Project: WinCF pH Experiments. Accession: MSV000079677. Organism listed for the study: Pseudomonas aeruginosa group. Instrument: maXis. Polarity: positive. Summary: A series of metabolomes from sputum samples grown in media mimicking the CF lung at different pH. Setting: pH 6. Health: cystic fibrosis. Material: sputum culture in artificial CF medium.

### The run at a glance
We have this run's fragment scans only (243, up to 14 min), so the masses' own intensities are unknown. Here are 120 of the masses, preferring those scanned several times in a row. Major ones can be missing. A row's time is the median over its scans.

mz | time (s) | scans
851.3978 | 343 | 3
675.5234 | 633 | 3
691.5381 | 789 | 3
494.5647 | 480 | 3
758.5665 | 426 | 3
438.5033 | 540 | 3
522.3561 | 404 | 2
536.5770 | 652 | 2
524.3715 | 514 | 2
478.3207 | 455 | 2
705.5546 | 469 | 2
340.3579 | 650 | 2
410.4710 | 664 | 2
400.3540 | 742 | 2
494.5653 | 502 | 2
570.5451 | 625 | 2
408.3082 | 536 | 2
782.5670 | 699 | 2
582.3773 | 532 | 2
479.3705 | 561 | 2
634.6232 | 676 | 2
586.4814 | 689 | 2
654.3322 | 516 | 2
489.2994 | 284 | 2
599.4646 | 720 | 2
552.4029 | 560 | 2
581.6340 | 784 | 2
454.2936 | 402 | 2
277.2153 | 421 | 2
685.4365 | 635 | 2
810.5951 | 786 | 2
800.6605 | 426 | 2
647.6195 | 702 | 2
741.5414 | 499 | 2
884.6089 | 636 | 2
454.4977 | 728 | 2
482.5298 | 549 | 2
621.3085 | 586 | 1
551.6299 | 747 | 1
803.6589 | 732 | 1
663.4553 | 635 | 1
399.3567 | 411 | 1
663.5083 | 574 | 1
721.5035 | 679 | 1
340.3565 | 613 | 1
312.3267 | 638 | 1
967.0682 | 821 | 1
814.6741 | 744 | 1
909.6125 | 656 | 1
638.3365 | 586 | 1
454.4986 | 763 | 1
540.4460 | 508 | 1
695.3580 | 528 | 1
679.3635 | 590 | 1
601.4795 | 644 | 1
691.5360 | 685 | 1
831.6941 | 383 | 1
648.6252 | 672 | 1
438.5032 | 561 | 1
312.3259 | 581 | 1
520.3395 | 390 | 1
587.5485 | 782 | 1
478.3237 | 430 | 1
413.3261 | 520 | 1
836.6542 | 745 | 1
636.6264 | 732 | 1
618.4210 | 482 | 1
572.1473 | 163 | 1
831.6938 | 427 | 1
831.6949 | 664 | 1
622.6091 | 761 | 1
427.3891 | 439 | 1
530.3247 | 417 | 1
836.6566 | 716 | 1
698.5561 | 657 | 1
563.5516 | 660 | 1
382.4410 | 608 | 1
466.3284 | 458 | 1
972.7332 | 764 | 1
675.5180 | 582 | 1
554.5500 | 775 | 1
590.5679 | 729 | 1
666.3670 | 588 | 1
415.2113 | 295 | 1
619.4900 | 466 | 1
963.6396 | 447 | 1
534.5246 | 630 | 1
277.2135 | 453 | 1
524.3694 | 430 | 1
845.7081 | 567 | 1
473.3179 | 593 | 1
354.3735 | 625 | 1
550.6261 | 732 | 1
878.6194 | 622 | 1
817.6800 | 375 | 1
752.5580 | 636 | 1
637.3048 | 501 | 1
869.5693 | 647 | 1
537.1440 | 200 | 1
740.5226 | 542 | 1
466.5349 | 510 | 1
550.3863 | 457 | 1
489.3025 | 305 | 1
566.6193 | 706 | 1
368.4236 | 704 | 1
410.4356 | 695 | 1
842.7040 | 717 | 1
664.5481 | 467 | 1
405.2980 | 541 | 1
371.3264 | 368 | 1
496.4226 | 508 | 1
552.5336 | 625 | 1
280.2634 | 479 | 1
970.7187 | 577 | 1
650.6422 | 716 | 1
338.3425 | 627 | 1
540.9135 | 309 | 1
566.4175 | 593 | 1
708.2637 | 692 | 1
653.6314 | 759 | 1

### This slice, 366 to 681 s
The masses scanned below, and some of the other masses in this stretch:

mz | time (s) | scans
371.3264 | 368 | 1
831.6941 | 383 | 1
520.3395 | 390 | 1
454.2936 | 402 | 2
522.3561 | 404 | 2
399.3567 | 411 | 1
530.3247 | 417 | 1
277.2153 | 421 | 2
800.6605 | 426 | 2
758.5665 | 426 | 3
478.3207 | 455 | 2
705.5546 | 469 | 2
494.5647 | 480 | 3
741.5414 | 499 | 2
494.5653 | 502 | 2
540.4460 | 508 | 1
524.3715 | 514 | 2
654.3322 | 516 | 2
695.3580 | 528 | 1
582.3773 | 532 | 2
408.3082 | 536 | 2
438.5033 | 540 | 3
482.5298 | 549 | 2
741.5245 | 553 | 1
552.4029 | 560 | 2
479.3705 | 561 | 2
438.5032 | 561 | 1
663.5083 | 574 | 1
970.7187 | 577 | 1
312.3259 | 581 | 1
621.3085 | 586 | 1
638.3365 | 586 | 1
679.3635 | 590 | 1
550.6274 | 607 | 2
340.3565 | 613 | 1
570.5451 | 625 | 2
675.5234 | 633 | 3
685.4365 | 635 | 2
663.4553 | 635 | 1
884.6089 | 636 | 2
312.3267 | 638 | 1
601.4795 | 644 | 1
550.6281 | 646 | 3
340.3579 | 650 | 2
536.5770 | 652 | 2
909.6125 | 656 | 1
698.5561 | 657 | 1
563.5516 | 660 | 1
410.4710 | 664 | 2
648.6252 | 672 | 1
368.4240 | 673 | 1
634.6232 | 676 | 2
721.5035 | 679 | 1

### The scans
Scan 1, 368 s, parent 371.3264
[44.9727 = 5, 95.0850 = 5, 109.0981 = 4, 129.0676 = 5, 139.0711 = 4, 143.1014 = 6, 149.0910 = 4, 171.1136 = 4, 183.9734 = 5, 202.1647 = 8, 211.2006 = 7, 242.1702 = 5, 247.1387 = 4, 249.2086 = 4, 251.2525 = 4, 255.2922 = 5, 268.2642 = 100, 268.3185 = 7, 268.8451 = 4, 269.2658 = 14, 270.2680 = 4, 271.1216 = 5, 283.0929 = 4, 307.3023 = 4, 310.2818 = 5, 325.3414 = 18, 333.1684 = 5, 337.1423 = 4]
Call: Ion formula C21H43N2O3+; adduct and structure open.
Peaks: 95.0850 = C7H11+ | 268.2642 = C17H34NO+

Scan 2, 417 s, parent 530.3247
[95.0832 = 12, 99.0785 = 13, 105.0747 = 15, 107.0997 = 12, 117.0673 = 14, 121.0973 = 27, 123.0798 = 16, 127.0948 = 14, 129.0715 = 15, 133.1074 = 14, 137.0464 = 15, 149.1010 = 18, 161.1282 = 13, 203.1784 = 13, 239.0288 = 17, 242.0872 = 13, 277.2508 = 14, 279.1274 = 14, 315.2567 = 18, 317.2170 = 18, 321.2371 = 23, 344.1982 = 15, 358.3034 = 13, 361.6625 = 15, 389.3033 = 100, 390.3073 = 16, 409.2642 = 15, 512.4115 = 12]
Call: [M+H]+ of LPE 22:4, C27H48NO7P (rule-based lipid annotation).
Peaks: 123.0798 = C8H11O+ | 137.0464 = C7H7NO2+• | 203.1784 = C15H23+ | 277.2508 = C19H33O+ | 315.2567 = C21H33NO+• | 344.1982 = C17H31NO4P+ | 389.3033 = C25H41O3+

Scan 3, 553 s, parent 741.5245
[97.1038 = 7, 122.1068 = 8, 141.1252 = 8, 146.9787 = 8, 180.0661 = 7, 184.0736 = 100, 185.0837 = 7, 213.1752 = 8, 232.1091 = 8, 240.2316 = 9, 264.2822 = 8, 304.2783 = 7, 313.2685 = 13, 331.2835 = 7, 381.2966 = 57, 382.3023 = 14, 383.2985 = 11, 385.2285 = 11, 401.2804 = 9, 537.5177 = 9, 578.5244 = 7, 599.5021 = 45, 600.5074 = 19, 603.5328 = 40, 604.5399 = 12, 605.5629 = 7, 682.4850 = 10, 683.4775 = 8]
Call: Best ion formula, uncertain: C41H75NO8P+. The selected precursor is its M+1 isotope peak.

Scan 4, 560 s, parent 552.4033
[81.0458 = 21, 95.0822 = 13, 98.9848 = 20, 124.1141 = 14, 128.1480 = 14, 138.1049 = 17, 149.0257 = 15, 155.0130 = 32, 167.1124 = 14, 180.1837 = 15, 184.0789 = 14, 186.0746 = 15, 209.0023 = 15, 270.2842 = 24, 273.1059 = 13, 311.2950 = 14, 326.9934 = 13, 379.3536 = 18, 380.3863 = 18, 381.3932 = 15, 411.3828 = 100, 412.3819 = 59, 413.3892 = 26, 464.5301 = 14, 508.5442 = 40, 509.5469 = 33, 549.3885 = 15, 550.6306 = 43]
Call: Best ion formula, uncertain: C28H59NO7P+.

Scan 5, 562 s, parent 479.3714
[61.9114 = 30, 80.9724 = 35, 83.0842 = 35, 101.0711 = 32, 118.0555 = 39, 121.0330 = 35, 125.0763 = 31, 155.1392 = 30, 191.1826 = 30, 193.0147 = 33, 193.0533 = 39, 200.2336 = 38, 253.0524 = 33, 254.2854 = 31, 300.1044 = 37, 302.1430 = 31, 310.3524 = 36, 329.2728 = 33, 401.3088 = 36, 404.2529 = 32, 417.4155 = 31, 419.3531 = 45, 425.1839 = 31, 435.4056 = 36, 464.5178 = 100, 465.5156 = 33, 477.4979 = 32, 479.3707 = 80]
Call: By mass alone: 101.0711 C4H9N2O+. No confident formula. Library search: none.

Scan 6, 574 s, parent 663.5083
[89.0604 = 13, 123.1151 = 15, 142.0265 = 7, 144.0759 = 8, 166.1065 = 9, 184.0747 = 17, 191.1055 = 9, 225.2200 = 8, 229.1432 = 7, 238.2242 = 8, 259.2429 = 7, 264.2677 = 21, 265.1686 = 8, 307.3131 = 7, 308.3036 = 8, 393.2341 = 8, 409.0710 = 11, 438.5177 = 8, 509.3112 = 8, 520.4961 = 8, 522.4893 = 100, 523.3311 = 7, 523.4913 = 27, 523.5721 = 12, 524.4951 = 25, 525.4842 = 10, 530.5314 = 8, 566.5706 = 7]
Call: Losses from the precursor: C2H8NO4P to 522.4893. By mass alone: 144.0759 C5H10N3O2+, 89.0604 C4H9O2+. No confident formula. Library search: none.

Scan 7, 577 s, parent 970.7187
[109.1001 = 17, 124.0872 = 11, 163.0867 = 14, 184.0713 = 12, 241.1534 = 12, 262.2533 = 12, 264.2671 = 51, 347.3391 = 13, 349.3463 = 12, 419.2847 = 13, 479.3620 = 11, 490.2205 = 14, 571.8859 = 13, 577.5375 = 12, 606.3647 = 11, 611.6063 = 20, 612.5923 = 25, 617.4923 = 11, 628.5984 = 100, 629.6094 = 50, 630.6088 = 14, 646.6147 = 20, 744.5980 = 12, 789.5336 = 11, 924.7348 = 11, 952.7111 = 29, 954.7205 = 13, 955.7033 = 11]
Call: Likely formula C54H99NO13 ([M+H]+, ion C54H100NO13+). Likely class: Sphingolipids.
Peaks: 109.1001 = C8H13+ | 262.2533 = C18H32N+ | 264.2671 = C18H34N+ | 349.3463 = C24H45O+ | 479.3620 = C28H49NO5+• | 612.5923 = C38H78NO4+ | 629.6094 = C39H81O5+ | 646.6147 = C42H80NO3+ | 744.5980 = C42H82NO9+ | 789.5336 = C42H77O13+ | 952.7111 = C54H98NO12+

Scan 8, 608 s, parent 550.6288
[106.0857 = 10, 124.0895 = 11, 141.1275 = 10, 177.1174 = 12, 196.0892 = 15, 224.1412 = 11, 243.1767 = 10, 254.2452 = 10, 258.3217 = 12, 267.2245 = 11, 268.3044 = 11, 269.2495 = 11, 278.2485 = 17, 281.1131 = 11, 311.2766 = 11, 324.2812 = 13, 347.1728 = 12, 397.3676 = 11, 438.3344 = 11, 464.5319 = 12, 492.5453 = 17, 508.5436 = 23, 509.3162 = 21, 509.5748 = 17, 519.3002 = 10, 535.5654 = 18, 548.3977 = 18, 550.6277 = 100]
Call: Best ion formula, uncertain: C38H80N+. Some main peaks are unassigned, so the spectrum may be mixed.

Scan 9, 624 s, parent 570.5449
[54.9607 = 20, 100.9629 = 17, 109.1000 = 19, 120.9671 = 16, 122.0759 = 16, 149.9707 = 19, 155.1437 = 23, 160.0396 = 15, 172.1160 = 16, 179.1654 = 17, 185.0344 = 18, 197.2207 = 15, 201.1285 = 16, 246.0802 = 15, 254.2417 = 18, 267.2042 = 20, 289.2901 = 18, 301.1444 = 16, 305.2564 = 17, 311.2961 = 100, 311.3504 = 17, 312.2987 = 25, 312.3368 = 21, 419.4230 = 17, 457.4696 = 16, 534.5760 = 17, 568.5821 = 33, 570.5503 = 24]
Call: By mass alone: 155.1437 C10H19O+. No confident formula. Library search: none.

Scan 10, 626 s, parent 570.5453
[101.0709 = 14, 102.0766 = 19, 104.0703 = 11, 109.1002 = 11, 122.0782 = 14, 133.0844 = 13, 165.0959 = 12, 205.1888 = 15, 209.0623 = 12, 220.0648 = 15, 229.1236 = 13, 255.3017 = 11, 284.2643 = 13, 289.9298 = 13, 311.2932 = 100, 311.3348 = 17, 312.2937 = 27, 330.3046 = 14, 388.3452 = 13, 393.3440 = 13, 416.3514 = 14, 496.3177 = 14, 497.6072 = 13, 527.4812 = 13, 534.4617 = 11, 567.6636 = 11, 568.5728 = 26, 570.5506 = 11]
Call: By mass alone: 104.0703 C4H10NO2+, 101.0709 C4H9N2O+. No confident formula. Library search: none.

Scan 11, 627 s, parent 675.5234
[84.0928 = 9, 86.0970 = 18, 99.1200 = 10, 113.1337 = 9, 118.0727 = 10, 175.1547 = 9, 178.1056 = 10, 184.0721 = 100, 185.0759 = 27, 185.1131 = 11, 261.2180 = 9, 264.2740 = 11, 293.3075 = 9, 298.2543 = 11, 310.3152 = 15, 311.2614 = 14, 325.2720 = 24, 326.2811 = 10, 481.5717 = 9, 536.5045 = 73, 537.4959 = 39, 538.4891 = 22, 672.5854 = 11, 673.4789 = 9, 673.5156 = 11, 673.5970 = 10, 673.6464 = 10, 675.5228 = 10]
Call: By mass alone: 86.0970 C5H12N+. No confident formula. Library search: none.

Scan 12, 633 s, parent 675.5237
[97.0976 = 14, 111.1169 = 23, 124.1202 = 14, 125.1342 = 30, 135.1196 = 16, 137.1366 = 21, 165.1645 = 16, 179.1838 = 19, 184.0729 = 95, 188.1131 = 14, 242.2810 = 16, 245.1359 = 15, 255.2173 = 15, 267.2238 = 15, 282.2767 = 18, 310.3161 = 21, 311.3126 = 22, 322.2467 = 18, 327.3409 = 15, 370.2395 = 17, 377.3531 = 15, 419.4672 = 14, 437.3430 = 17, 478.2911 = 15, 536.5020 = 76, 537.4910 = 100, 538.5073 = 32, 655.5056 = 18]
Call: By mass alone: 165.1645 C12H21+, 111.1169 C8H15+. No confident formula. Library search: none.

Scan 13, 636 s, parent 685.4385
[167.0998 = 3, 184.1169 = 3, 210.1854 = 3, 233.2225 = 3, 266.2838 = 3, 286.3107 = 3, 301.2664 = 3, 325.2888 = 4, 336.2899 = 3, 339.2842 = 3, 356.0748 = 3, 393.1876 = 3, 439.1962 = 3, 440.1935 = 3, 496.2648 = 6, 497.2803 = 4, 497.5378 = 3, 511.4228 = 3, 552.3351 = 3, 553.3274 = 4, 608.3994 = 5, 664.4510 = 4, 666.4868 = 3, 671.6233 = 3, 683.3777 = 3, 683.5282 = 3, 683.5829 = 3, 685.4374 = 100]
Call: Best ion formula, uncertain: C42H63NaO4P+. This ion alone may not settle the call.

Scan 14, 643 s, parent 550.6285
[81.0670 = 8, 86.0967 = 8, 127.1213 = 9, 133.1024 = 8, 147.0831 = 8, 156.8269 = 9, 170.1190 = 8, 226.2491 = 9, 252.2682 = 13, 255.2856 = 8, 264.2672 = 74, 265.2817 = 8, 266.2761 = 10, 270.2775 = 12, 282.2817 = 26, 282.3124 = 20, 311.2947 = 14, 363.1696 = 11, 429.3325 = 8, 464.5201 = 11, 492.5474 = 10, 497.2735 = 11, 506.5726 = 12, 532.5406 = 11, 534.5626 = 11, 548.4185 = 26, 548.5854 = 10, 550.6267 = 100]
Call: Best ion formula, uncertain: C38H80N+.

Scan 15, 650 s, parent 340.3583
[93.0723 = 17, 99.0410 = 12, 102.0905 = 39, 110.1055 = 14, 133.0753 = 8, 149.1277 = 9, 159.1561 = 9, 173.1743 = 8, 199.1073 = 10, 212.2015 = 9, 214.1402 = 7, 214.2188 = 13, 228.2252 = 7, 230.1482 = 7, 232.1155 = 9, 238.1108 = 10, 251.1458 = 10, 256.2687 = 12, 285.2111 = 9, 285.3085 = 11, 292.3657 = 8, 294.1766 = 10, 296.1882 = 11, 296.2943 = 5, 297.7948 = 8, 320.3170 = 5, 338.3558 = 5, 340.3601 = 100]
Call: By mass alone: 133.0753 C8H9N2+. No confident formula. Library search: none.

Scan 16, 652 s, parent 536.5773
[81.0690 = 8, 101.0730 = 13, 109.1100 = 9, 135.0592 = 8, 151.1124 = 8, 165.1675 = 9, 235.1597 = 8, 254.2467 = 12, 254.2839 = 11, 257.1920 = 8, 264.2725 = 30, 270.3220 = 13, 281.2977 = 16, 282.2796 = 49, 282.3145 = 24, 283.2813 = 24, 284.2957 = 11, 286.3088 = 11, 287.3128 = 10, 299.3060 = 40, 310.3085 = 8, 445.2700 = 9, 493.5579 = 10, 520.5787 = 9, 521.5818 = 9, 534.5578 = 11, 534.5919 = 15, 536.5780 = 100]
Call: Best ion formula, uncertain: C36H74NO+. A better scan would help confirm this.

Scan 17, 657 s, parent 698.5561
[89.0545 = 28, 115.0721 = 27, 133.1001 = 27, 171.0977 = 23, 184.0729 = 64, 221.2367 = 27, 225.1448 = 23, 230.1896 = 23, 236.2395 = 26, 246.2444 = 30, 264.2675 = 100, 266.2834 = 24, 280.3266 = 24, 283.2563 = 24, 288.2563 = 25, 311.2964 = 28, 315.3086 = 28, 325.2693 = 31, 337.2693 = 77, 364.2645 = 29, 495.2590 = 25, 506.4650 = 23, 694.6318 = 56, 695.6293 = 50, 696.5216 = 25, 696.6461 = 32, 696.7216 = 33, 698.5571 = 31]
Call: hexosylceramide; HexCer 18:1;O2/16:1; C40H75NO8; [M+H]+. Double-bond positions are not determined.
Peaks: 133.1001 = C10H13+ | 230.1896 = C16H24N+ | 264.2675 = C18H34N+ | 266.2834 = C18H36N+ | 364.2645 = C25H34NO+ | 698.5571 = precursor

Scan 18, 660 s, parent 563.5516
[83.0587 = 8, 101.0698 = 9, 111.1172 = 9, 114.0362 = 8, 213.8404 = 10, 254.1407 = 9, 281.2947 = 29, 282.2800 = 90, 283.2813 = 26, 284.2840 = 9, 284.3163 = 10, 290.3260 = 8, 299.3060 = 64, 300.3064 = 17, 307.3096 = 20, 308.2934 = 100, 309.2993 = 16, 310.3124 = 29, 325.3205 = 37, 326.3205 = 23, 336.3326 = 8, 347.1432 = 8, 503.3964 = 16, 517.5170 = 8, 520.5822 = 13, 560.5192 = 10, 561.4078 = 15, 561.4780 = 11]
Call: Ion formula C36H71N2O2+; adduct and structure open.
Peaks: 101.0698 = C4H9N2O+ | 111.1172 = C8H15+ | 281.2947 = C18H37N2+ | 282.2800 = C18H36NO+ | 299.3060 = C18H39N2O+ | 307.3096 = C20H39N2+ | 308.2934 = C20H38NO+ | 325.3205 = C20H41N2O+

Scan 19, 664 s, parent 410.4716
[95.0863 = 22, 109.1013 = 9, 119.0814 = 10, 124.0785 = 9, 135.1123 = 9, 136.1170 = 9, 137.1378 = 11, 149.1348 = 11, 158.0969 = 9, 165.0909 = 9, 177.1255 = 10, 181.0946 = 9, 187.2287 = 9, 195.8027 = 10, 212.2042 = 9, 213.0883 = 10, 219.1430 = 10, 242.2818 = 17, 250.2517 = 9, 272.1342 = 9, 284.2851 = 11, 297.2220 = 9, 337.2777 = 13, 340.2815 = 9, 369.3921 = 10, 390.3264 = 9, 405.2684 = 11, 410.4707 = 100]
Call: Best ion formula, uncertain: C28H60N+.

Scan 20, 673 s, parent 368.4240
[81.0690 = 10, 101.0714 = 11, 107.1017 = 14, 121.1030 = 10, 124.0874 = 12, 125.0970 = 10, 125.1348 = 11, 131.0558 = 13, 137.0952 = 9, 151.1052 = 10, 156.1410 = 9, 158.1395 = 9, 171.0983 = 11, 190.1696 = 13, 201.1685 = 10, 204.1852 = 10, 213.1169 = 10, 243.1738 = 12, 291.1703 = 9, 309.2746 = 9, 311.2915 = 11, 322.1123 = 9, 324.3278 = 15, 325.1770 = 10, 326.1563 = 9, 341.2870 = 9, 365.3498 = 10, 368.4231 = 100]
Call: Best ion formula, uncertain: C25H54N+. Some main peaks are unassigned, so the spectrum may be mixed.

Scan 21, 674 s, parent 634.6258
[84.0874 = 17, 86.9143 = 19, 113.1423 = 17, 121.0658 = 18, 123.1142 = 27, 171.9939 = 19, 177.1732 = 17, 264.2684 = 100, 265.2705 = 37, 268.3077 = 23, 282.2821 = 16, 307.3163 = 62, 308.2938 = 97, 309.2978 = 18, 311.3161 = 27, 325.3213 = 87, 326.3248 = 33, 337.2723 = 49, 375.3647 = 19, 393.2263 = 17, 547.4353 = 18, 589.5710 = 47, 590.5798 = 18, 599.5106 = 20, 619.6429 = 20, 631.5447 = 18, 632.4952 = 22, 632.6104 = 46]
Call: No confident formula. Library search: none.

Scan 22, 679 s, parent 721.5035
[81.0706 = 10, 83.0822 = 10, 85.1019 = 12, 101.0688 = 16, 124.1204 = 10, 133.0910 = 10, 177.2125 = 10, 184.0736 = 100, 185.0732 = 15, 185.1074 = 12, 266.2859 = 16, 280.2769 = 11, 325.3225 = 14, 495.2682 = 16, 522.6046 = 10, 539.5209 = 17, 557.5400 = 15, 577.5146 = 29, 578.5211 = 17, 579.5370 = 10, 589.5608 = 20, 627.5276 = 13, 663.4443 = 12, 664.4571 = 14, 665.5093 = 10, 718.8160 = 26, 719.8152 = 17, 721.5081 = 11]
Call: By mass alone: 85.1019 C6H13+, 81.0706 C6H9+. No confident formula. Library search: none.

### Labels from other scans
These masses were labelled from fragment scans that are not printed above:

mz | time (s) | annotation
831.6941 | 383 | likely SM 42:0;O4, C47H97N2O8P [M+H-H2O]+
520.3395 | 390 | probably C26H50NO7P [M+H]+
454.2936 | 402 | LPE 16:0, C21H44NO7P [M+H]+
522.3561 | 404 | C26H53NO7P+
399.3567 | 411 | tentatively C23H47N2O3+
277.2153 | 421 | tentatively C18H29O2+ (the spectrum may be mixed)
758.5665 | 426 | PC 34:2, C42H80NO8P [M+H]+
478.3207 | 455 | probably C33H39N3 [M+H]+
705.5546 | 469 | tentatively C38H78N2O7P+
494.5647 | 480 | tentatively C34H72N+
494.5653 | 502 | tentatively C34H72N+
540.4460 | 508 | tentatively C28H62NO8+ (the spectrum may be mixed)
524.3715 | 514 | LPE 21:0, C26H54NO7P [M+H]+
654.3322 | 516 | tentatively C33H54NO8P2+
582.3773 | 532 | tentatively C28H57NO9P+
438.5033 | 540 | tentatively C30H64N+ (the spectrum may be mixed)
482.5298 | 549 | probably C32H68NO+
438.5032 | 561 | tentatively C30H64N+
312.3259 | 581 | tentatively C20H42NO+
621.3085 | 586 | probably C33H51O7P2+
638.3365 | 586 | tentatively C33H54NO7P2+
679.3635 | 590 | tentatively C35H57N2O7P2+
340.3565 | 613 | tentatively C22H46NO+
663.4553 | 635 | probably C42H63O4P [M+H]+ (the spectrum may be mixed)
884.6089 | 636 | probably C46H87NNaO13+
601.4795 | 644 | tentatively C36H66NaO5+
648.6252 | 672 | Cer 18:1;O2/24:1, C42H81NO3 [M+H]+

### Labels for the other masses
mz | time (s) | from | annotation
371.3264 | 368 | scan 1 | C21H43N2O3+
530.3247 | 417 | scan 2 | LPE 22:4, C27H48NO7P [M+H]+
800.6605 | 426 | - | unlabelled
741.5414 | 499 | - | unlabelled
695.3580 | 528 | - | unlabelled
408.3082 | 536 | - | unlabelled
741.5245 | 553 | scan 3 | perhaps an isotope peak of C41H75NO8P+
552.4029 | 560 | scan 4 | tentatively C28H59NO7P+
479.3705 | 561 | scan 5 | unlabelled
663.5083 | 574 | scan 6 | unlabelled
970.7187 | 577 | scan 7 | probably C54H99NO13 [M+H]+
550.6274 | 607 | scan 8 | tentatively C38H80N+ (the spectrum may be mixed)
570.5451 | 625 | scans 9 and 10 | unlabelled
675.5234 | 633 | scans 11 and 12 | unlabelled
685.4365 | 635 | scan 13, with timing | probably [M+Na]+ of the molecule that gives 663.4553 (C42H63O4P)
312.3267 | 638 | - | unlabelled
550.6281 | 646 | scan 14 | tentatively C38H80N+
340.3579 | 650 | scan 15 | unlabelled
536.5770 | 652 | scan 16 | tentatively C36H74NO+
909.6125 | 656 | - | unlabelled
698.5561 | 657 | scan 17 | HexCer 18:1;O2/16:1, C40H75NO8 [M+H]+
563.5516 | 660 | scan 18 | C36H71N2O2+
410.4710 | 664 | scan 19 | tentatively C28H60N+
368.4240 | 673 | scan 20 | tentatively C25H54N+ (the spectrum may be mixed)
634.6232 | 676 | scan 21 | unlabelled
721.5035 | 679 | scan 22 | unlabelled

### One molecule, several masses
- At 635 s, 2 masses probably come from one molecule, C42H63O4P: 663.4553 [M+H]+ and 685.4365 [M+Na]+.